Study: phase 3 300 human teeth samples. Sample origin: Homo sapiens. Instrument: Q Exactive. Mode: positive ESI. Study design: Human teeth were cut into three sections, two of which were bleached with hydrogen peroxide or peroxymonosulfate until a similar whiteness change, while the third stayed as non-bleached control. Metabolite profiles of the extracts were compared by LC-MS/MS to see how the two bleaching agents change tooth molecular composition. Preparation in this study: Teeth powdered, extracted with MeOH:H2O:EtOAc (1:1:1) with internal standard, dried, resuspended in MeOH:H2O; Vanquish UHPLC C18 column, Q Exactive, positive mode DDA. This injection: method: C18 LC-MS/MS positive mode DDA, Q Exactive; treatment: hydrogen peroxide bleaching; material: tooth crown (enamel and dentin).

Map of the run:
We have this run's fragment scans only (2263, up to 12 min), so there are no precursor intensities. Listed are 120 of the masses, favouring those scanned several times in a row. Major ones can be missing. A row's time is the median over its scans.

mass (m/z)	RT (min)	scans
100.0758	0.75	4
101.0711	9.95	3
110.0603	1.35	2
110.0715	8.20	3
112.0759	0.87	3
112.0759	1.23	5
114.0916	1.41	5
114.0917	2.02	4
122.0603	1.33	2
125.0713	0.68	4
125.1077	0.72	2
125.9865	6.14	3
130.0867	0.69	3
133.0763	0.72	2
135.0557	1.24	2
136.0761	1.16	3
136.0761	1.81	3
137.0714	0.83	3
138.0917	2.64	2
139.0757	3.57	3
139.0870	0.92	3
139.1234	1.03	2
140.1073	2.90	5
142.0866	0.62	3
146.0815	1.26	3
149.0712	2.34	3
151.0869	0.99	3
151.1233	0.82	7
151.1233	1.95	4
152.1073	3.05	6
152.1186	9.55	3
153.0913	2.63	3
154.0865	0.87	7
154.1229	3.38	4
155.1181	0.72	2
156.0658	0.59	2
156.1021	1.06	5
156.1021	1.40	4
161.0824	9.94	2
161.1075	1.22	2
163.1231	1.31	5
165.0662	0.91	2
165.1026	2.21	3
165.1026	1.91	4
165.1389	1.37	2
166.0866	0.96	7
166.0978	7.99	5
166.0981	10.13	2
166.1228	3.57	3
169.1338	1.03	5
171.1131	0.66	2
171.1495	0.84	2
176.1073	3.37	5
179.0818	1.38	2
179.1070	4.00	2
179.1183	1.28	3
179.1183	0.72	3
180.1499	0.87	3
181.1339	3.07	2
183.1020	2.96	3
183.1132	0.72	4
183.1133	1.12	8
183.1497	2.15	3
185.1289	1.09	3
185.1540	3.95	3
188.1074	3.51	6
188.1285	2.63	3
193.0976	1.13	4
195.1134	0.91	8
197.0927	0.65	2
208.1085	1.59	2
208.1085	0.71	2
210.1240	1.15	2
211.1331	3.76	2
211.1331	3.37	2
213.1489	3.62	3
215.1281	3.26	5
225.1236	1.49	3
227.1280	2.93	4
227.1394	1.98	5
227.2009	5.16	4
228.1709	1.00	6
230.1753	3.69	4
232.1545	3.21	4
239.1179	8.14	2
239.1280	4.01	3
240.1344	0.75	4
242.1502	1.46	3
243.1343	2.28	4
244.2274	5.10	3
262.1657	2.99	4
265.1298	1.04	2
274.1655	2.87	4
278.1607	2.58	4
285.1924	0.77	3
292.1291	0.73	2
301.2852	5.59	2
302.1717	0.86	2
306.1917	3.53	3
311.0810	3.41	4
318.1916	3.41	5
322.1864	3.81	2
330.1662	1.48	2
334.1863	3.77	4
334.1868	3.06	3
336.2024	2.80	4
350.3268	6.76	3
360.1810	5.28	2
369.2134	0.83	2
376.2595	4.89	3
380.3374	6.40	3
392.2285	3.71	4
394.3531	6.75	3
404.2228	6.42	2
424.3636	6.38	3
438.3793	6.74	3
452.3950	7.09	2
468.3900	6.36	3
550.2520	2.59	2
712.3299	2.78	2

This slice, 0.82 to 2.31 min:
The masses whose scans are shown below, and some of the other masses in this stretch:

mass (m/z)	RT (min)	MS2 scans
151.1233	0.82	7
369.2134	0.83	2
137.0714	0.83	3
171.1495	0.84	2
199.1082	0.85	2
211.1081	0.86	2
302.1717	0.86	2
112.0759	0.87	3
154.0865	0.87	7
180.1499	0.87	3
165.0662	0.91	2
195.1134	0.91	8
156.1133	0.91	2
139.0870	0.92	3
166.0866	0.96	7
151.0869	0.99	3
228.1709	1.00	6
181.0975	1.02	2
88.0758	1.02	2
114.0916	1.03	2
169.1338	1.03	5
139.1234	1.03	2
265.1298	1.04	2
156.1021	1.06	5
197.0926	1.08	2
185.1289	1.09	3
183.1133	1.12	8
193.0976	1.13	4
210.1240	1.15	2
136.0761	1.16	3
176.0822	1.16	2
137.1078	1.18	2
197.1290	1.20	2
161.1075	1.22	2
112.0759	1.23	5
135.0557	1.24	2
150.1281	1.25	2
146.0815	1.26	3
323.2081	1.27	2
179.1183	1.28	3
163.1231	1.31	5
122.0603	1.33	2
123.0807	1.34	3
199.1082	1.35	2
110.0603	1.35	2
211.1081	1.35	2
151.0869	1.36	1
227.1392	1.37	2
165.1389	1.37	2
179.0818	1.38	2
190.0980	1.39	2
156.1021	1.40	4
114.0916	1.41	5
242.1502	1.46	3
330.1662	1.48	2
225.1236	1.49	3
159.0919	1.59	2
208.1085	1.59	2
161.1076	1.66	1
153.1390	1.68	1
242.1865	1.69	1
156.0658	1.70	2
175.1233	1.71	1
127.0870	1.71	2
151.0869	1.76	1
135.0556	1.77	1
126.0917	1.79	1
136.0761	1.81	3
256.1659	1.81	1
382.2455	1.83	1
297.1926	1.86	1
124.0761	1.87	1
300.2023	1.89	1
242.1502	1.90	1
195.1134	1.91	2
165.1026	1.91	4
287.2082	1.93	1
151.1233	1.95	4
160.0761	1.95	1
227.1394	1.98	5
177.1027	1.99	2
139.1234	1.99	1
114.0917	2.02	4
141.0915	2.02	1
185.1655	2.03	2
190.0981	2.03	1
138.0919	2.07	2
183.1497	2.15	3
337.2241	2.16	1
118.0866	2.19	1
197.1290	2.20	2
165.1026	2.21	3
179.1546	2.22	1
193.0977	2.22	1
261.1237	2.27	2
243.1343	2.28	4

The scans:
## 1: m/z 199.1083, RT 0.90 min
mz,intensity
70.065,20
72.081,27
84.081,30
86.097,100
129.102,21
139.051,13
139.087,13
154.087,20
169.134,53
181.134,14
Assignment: Fragments: 86.097 C5H12N+, 84.081 C5H10N+. The ion is C9H15N2O3+. Confidence 1.00.

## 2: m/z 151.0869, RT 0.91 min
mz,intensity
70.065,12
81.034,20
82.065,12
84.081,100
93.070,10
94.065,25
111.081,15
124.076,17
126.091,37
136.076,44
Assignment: Peaks explained: 94.065 C6H8N+, 84.081 C5H10N+, 81.034 C5H5O+. The ion is C8H11N2O+. Possibly formed in the source. Confidence 0.99.

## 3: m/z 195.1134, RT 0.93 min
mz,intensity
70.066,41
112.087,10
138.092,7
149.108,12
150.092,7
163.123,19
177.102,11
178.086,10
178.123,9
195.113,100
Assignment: Fragment formulas: 177.102 C10H13N2O+, 149.108 C9H13N2+, 70.066 C4H8N+. The ion is C10H15N2O2+. Confidence 0.91.

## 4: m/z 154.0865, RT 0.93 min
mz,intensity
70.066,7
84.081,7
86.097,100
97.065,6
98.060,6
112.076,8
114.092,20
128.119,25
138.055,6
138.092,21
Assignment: The ion is C8H12NO2+. Confidence 0.96.

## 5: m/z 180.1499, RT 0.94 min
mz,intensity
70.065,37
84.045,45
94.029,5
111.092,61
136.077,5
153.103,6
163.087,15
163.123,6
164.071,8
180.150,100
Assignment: Peaks explained: 163.123 C10H15N2+, 111.092 C6H11N2+, 70.065 C4H8N+. The ion is C10H18N3+. Confidence 0.99.

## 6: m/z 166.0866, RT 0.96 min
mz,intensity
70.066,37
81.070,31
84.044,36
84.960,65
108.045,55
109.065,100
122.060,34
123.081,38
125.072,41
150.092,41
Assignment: Assigned ions: 109.065 C7H9O+, 108.045 C6H6NO+. The ion is C9H12NO2+. Possibly formed in the source. Confidence 0.97.

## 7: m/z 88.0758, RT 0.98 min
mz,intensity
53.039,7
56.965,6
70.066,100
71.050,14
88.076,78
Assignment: Fragments: 71.050 C4H7O+, 70.066 C4H8N+, 53.039 C4H5+. Ion C4H10NO+, likely [M+H]+ of C4H9NO; structure open. Confidence 0.95.
Ranked candidates for C4H9NO [M+H]+: 3-iminobutan-2-ol, CC(=N)C(C)O, p=0.12; 4-iminobutan-2-ol, CC(O)CC=N, p=0.08; 4-iminobutan-1-ol, N=CCCCO, p=0.05; other, p=0.75

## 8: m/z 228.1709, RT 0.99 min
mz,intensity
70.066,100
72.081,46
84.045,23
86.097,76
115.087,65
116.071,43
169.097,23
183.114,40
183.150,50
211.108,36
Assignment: Assigned product ions: 115.087 C5H11N2O+, 86.097 C5H12N+, 70.066 C4H8N+. The ion is C11H22N3O2+. Confidence 0.97.

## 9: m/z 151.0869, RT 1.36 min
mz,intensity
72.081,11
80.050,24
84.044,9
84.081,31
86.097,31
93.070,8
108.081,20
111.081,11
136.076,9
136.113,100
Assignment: Precursor loses HNCO to 108.081. Peaks explained: 84.081 C5H10N+, 80.050 C5H6N+. Tentative composition C8H11N2O+. Much of the strong signal is not assigned to this ion.

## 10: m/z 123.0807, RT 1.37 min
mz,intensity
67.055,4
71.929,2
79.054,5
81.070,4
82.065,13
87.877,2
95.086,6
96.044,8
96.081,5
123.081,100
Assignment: Precursor loses CO to 95.086, C2H2O to 81.070. Fragment formulas: 95.086 C7H11+, 81.070 C6H9+, 79.054 C6H7+, 67.055 C5H7+. Ion C8H11O+, likely [M+H]+ of C8H10O; structure open.

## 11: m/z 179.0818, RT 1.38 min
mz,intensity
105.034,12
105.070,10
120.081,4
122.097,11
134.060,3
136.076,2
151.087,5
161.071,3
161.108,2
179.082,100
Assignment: Precursor loses H2O to 161.071, CO to 151.087, HNCO to 136.076, CH3NO to 134.060. Assigned product ions: 161.071 C9H9N2O+, 151.087 C8H11N2O+, 134.060 C8H8NO+, 120.081 C8H10N+, 105.070 C8H9+, 105.034 C7H5O+. Tentative composition C9H11N2O2+. Confidence 0.82.

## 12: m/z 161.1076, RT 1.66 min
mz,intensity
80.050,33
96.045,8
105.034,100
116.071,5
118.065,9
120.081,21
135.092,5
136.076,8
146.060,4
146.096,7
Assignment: Peaks explained: 135.092 C8H11N2+, 120.081 C8H10N+, 118.065 C8H8N+, 80.050 C5H6N+. Tentative composition C10H13N2+. Much of the strong signal is not assigned to this ion.

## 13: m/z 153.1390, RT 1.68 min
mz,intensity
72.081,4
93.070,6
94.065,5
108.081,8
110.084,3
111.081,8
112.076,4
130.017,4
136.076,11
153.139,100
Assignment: Precursor loses C2H7N to 108.081, C3H9N to 94.065. Fragments: 108.081 C7H10N+, 93.070 C7H9+. The ion is C9H17N2+.

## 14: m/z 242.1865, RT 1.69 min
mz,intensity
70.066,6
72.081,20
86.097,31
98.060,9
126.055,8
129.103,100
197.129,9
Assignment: The ion is C12H24N3O2+. A better scan would help confirm this. Confidence 0.96.

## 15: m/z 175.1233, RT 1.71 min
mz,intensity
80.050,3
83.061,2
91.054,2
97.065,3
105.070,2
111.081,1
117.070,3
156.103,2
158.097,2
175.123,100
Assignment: Precursor loses NH3 to 158.097. Fragment formulas: 158.097 C11H12N+, 117.070 C9H9+, 80.050 C5H6N+. The ion is C11H15N2+. Confidence 0.93.

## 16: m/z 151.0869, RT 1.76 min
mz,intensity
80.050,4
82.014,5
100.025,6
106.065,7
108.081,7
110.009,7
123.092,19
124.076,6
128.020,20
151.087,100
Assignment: Precursor loses HCN to 124.076, CO to 123.092, HNCO to 108.081, CH3NO to 106.065. Fragment formulas: 124.076 C7H10NO+, 123.092 C7H11N2+, 108.081 C7H10N+, 106.065 C7H8N+. The ion is C8H11N2O+. Confidence 0.97.

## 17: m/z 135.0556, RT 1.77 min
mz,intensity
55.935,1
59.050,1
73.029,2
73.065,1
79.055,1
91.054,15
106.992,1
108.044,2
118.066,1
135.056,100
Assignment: Precursor loses HCN to 108.044. Peaks explained: 108.044 C6H6NO+, 79.055 C6H7+. The ion is C7H7N2O+.

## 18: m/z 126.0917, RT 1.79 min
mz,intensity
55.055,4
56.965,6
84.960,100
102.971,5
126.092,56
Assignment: The ion is C7H12NO+. A better scan would help confirm this. Much of the strong signal is not assigned to this ion.

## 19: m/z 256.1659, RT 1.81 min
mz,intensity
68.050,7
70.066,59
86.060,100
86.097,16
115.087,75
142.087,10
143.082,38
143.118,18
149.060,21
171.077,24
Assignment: Fragment formulas: 171.077 C7H11N2O3+, 149.060 C9H9O2+, 143.082 C6H11N2O2+, 115.087 C5H11N2O+, 86.060 C4H8NO+, 70.066 C4H8N+. Tentative composition C12H22N3O3+. Confidence 0.82.

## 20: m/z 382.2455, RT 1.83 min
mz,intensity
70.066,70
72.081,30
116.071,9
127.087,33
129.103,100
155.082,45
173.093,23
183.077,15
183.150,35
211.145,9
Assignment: Assigned ions: 183.150 C10H19N2O+, 155.082 C7H11N2O2+, 129.103 C6H13N2O+, 127.087 C6H11N2O+, 72.081 C4H10N+, 70.066 C4H8N+. Ion C18H32N5O4+, likely [M+H]+ of C18H31N5O4; structure open. Confidence 0.72.

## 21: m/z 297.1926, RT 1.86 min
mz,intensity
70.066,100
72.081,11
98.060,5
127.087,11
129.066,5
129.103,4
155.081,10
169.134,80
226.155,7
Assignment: Fragments: 226.155 C11H20N3O2+, 169.134 C9H17N2O+, 155.081 C7H11N2O2+, 127.087 C6H11N2O+, 72.081 C4H10N+, 70.066 C4H8N+. Tentative composition C14H25N4O3+. Confidence 0.77.

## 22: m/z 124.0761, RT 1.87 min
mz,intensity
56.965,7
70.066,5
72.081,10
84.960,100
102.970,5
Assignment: Tentative composition C7H10NO+. A better scan would help confirm this. Much of the strong signal is not assigned to this ion.

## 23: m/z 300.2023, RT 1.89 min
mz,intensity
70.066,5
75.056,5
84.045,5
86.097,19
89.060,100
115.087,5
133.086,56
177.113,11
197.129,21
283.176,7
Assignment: Fragment formulas: 283.176 C12H27O7+, 133.086 C6H13O3+, 89.060 C4H9O2+. Likely Hexaethylene glycol, OCCOCCOCCOCCOCCOCCO (C12H26O7, [M+NH4]+). Confidence 0.71.
Ranked candidates for C12H26O7 [M+NH4]+: Hexaethylene glycol, OCCOCCOCCOCCOCCOCCO, p=0.71; other, p=0.29

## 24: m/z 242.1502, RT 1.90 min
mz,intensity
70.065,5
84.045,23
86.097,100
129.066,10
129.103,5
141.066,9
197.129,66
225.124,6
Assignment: Precursor loses CH3NO to 197.129. Fragments: 197.129 C10H17N2O2+, 86.097 C5H12N+. [M+H]+ of C11H19N3O3; a weak lead is CC(C)CC1NC(=O)C(CCC(N)=O)NC1=O or something close to it. Confidence 0.51.

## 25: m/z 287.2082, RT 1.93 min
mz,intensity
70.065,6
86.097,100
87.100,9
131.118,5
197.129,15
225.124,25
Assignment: By mass alone: 131.118 C6H15N2O+, 86.097 C5H12N+, 70.065 C4H8N+. Often a marker: 86.097 (leucine or isoleucine immonium); isomers are possible. Candidate ion formulas, none certain: C13H27N4O3+, score 0.31.

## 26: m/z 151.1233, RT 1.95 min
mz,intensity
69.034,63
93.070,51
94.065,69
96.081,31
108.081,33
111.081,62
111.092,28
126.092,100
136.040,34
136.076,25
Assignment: Tentative composition C9H15N2+. A better scan would help confirm this. Much of the strong signal is not assigned to this ion.

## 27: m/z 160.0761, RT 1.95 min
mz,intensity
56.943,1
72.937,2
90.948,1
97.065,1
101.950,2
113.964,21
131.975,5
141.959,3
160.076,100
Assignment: Tentative composition C10H10NO+. A better scan would help confirm this.

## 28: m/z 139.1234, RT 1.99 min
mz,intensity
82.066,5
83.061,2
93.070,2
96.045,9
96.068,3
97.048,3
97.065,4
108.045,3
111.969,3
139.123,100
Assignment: Precursor loses C4H8 to 83.061. Assigned product ions: 93.070 C7H9+, 83.061 C4H7N2+, 82.066 C5H8N+. Ion C8H15N2+, likely [M+H]+ of C8H14N2; structure open.

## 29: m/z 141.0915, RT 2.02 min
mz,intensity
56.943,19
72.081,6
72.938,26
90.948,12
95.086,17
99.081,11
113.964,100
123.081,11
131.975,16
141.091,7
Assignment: Precursor loses H2O to 123.081, C2H2O to 99.081, CH2O2 to 95.086. Assigned ions: 123.081 C8H11O+, 99.081 C6H11O+, 95.086 C7H11+. Ion C8H13O2+, likely [M+H]+ of C8H12O2; structure open. Much of the strong signal is not assigned to this ion.

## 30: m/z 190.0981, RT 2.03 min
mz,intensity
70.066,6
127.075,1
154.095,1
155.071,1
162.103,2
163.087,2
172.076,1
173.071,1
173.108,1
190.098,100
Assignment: Precursor loses NH3 to 173.071, HCN to 163.087, CO to 162.103. Assigned product ions: 163.087 C9H11N2O+, 162.103 C9H12N3+, 70.066 C4H8N+. Tentative composition C10H12N3O+. Confidence 0.72.

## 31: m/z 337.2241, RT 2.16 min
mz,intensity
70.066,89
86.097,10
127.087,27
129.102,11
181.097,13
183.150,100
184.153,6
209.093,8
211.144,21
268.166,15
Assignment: Tentative composition C17H29N4O3+. This ion alone may not settle the call. Confidence 0.70.

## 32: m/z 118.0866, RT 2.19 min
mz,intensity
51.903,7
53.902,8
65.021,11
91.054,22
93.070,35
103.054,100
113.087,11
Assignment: The ion is C5H12NO2+. A better scan would help confirm this. Much of the strong signal is not assigned to this ion.

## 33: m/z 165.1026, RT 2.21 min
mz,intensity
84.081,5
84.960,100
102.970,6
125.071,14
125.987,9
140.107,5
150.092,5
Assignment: Tentative composition C9H13N2O+. A better scan would help confirm this. Much of the strong signal is not assigned to this ion.

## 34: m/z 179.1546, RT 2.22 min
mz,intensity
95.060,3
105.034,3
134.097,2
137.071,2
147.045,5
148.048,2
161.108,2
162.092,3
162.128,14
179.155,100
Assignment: Precursor loses NH3 to 162.128, C2H7N to 134.097. Peaks explained: 162.128 C11H16N+, 95.060 C5H7N2+. Tentative composition C11H19N2+.

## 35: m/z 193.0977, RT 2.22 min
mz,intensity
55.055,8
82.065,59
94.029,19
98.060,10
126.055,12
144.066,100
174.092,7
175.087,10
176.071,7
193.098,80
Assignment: Precursor loses H2O to 175.087. Tentative composition C10H13N2O2+. Confidence 0.59.

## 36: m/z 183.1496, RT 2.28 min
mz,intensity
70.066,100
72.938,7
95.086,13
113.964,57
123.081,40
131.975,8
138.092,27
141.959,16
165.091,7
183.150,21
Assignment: Precursor loses C2H7N to 138.092. Peaks explained: 138.092 C8H12NO+, 123.081 C8H11O+, 95.086 C7H11+, 70.066 C4H8N+. Tentative composition C10H19N2O+. Confidence 0.59.
Ranked candidates for C10H18N2O [M+H]+: piperidin-1-yl(pyrrolidin-2-yl)methanone, O=C(C1CCCN1)N1CCCCC1, p=0.06; N-cyclopentylpyrrolidine-2-carboxamide, O=C(NC1CCCC1)C1CCCN1, p=0.05; other, p=0.89

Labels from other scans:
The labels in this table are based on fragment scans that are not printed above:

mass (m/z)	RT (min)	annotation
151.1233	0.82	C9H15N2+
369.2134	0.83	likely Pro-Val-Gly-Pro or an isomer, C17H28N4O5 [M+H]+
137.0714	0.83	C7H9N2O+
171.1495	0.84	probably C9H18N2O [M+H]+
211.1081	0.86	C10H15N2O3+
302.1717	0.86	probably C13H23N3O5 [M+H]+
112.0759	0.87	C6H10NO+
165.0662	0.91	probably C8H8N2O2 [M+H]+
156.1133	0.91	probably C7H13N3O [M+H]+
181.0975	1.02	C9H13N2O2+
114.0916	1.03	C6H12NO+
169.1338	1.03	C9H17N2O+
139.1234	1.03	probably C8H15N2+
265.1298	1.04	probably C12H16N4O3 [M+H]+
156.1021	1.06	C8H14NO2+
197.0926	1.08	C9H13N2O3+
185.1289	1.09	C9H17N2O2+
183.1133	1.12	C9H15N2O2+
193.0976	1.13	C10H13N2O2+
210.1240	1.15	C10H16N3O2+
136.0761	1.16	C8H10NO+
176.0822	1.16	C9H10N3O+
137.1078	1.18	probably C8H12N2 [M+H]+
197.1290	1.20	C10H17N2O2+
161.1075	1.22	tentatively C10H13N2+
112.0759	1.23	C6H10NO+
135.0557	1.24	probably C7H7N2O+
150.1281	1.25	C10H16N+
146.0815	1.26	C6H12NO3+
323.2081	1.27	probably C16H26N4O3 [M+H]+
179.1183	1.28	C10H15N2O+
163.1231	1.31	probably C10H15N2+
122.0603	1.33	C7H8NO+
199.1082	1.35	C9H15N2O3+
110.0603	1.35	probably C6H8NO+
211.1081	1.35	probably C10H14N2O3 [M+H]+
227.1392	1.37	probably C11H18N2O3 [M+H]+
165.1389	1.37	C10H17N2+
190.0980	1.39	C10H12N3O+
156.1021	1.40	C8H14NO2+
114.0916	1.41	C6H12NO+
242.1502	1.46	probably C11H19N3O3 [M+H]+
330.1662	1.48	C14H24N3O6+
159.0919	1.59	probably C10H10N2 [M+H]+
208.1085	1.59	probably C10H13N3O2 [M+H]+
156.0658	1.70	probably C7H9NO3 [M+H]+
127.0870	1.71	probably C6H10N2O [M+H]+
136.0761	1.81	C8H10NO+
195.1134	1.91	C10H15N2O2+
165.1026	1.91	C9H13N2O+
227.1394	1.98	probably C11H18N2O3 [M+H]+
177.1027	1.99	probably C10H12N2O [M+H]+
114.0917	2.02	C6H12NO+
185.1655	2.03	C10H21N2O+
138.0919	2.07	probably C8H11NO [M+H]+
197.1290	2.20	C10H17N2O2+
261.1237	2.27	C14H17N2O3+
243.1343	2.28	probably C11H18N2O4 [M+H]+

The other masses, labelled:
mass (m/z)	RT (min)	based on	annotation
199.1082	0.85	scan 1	C9H15N2O3+
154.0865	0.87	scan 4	C8H12NO2+
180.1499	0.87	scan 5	C10H18N3+
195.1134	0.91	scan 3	C10H15N2O2+
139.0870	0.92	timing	probably [M+H-NH3]+ of the molecule that gives 156.1133 (C7H13N3O)
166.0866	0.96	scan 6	C9H12NO2+
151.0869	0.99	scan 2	C8H11N2O+
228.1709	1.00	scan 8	C11H22N3O2+
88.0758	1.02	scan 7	probably C4H9NO [M+H]+
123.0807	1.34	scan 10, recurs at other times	probably C8H10O [M+H]+ (perhaps background, or a peak's tail)
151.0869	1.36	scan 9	tentatively C8H11N2O+ (the spectrum may be mixed)
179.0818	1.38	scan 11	tentatively C9H11N2O2+
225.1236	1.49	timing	probably [M+H-NH3]+ of the molecule that gives 242.1502 (C11H19N3O3)
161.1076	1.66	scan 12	tentatively C10H13N2+ (the spectrum may be mixed)
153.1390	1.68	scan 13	probably C9H17N2+
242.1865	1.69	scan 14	probably C12H24N3O2+
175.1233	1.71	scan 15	C11H15N2+
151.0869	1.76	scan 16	C8H11N2O+
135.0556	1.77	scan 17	probably C7H7N2O+
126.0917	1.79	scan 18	probably C7H12NO+ (the spectrum may be mixed)
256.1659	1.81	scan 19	tentatively C12H22N3O3+
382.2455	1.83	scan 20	probably C18H31N5O4 [M+H]+
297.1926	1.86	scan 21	tentatively C14H25N4O3+
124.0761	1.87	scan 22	tentatively C7H10NO+ (the spectrum may be mixed)
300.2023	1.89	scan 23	likely Hexaethylene glycol, C12H26O7 [M+NH4]+, usually a lab contaminant
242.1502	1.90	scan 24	tentatively CC(C)CC1NC(=O)C(CCC(N)=O)NC1=O or an isomer, C11H19N3O3 [M+H]+
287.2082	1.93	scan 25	unlabelled
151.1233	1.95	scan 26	tentatively C9H15N2+ (the spectrum may be mixed)
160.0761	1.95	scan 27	tentatively C10H10NO+
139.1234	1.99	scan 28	probably C8H14N2 [M+H]+
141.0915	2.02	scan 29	probably C8H12O2 [M+H]+ (the spectrum may be mixed)
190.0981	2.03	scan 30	tentatively C10H12N3O+
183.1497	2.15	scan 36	tentatively C10H19N2O+
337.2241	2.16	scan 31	tentatively C17H29N4O3+
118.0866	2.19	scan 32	probably C5H12NO2+ (the spectrum may be mixed)
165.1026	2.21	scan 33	tentatively C9H13N2O+ (the spectrum may be mixed)
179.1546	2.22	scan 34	tentatively C11H19N2+
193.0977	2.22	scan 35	tentatively C10H13N2O2+

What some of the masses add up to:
- At 0.91 min, 2 masses probably come from one molecule, C7H13N3O: 156.1133 [M+H]+ and 139.0870 [M+H-NH3]+.
- At 1.46 min, 2 masses probably come from one molecule, C11H19N3O3: 242.1502 [M+H]+ and 225.1236 [M+H-NH3]+.